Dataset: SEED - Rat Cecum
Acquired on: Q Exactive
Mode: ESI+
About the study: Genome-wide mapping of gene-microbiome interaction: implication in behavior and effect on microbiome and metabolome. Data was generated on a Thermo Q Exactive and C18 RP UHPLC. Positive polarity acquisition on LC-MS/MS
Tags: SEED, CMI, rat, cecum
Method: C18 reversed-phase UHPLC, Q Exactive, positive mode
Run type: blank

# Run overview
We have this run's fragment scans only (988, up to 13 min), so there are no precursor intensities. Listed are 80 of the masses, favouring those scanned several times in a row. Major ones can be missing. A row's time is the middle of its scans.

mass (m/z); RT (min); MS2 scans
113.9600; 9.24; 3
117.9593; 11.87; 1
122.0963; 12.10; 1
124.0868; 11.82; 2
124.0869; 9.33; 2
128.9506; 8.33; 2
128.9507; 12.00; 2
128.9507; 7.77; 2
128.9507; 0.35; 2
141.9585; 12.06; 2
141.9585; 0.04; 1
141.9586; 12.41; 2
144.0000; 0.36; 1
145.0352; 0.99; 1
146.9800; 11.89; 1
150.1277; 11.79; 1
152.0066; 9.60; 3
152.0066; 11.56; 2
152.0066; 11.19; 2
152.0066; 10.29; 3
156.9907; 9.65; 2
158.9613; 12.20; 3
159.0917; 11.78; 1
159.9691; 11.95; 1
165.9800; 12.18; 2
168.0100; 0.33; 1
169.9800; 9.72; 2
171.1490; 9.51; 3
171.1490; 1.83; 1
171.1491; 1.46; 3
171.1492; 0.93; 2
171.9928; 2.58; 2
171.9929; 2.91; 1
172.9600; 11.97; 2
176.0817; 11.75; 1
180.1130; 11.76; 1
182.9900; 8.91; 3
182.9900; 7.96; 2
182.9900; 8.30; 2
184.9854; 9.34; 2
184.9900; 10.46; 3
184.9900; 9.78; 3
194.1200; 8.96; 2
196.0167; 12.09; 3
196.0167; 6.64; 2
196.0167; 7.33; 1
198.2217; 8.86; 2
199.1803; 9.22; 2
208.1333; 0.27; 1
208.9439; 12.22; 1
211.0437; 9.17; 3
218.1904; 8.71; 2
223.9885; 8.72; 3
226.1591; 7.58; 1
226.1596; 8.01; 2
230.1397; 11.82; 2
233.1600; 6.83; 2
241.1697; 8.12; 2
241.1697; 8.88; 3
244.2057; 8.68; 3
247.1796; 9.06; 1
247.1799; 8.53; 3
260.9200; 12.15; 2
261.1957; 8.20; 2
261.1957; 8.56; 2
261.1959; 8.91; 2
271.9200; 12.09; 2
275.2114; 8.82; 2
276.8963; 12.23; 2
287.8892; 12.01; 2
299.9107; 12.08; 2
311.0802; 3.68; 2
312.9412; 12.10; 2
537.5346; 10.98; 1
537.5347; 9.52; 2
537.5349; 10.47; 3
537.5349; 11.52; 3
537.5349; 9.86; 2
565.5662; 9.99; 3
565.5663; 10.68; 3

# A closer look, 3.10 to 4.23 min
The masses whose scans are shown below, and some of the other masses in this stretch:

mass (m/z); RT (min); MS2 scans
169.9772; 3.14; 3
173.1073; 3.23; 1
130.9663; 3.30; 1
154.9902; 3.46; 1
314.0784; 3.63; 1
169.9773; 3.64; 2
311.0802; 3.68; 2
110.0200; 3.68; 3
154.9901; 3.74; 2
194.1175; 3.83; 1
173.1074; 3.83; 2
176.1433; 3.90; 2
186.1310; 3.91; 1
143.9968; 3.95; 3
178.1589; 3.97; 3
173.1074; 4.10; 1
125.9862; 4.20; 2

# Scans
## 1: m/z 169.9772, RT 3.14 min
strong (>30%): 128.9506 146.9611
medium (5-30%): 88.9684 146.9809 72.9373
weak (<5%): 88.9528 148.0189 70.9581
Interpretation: Reads as inorganic or metal-containing ion. Confidence 0.80.

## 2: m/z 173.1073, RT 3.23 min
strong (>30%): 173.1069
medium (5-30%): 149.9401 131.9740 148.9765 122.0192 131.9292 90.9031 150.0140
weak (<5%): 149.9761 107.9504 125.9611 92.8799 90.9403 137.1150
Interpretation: Reads as inorganic or metal-containing ion. Confidence 0.80.

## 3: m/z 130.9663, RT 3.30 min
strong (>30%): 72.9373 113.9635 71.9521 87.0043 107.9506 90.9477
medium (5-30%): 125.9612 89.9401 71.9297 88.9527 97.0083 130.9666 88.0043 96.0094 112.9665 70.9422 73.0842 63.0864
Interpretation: Reads as inorganic or metal-containing ion. Confidence 0.80.

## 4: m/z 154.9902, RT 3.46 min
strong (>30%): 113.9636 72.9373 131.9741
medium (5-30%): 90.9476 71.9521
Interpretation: Reads as inorganic or metal-containing ion. Confidence 0.80.

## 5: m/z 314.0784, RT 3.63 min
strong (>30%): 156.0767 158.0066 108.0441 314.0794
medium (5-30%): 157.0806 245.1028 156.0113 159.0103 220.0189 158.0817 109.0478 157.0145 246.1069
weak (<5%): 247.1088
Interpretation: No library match. No formula scored well.

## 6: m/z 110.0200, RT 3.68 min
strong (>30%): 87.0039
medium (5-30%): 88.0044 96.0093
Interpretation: Reads as inorganic or metal-containing ion. A better scan would help confirm this. Confidence 0.90.

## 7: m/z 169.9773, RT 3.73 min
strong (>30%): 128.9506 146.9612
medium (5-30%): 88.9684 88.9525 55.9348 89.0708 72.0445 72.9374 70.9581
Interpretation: Reads as inorganic or metal-containing ion. Confidence 0.80.

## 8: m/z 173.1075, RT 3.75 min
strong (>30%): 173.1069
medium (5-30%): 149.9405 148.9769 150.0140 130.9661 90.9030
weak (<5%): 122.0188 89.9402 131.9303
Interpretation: Reads as inorganic or metal-containing ion. A better scan would help confirm this. Confidence 0.78.

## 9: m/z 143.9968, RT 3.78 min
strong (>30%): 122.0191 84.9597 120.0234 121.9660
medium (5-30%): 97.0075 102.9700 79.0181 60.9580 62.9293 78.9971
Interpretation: Reads as inorganic or metal-containing ion. A better scan would help confirm this. Confidence 0.78.

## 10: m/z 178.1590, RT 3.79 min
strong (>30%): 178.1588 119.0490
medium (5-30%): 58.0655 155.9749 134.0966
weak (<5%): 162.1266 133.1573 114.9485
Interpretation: Ion formula probably C12H20N+. A better scan would help confirm this.

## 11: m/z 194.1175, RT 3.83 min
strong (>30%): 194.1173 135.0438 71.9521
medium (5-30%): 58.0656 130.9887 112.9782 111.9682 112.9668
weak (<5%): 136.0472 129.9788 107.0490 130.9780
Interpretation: C11H16NO2+; most likely C11H16NO2 as [M]+. No structure assigned.

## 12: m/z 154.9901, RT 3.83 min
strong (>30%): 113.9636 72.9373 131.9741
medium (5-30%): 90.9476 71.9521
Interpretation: Reads as inorganic or metal-containing ion. Confidence 0.80.

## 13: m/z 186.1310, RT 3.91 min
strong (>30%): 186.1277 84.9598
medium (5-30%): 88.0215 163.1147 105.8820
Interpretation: Ion formula probably C10H20NS+. A better scan would help confirm this.

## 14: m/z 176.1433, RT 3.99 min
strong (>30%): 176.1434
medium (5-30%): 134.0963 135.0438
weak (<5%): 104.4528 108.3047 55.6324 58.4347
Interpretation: Composition C12H18N+; not identified further.

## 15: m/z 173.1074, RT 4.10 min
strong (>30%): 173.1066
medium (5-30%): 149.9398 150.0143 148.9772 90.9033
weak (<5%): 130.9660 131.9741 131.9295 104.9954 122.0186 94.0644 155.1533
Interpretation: Composition C11H13N2+; not identified further. A better scan would help confirm this.

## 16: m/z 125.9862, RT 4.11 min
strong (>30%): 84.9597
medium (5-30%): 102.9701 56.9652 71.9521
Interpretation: Probably not a sample metabolite as such: calcium adduct ion, CaC3H4NO2+. Confidence 0.65.

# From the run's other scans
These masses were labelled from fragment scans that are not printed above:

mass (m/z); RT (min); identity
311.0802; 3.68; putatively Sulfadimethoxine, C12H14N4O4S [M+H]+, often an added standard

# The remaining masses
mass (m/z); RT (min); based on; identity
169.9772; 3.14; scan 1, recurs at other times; probably an inorganic or metal-containing ion (perhaps background, or a peak's tail)
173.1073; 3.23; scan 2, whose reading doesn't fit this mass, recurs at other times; unassigned (perhaps background, or a peak's tail)
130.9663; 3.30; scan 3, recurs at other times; probably an inorganic or metal-containing ion (perhaps background, or a peak's tail)
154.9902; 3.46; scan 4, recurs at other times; probably an inorganic or metal-containing ion (perhaps background, or a peak's tail)
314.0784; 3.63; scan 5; unassigned
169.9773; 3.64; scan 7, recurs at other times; probably an inorganic or metal-containing ion (perhaps background, or a peak's tail)
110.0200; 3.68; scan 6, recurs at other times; probably an inorganic or metal-containing ion (perhaps background, or a peak's tail)
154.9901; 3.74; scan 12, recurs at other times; probably an inorganic or metal-containing ion (perhaps background, or a peak's tail)
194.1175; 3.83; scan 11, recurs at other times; probably C11H16NO2 [M]+ (perhaps background, or a peak's tail)
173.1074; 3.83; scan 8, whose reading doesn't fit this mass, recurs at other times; unassigned (perhaps background, or a peak's tail)
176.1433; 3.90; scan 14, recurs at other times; probably C12H18N+ (perhaps background, or a peak's tail)
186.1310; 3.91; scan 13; tentatively C10H20NS+
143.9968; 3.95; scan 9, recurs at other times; probably an inorganic or metal-containing ion (perhaps background, or a peak's tail)
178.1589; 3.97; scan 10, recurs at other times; tentatively C12H20N+ (perhaps background, or a peak's tail)
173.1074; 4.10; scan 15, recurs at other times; probably C11H13N2+ (perhaps background, or a peak's tail)
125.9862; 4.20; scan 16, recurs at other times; probably a calcium adduct ion (perhaps background, or a peak's tail)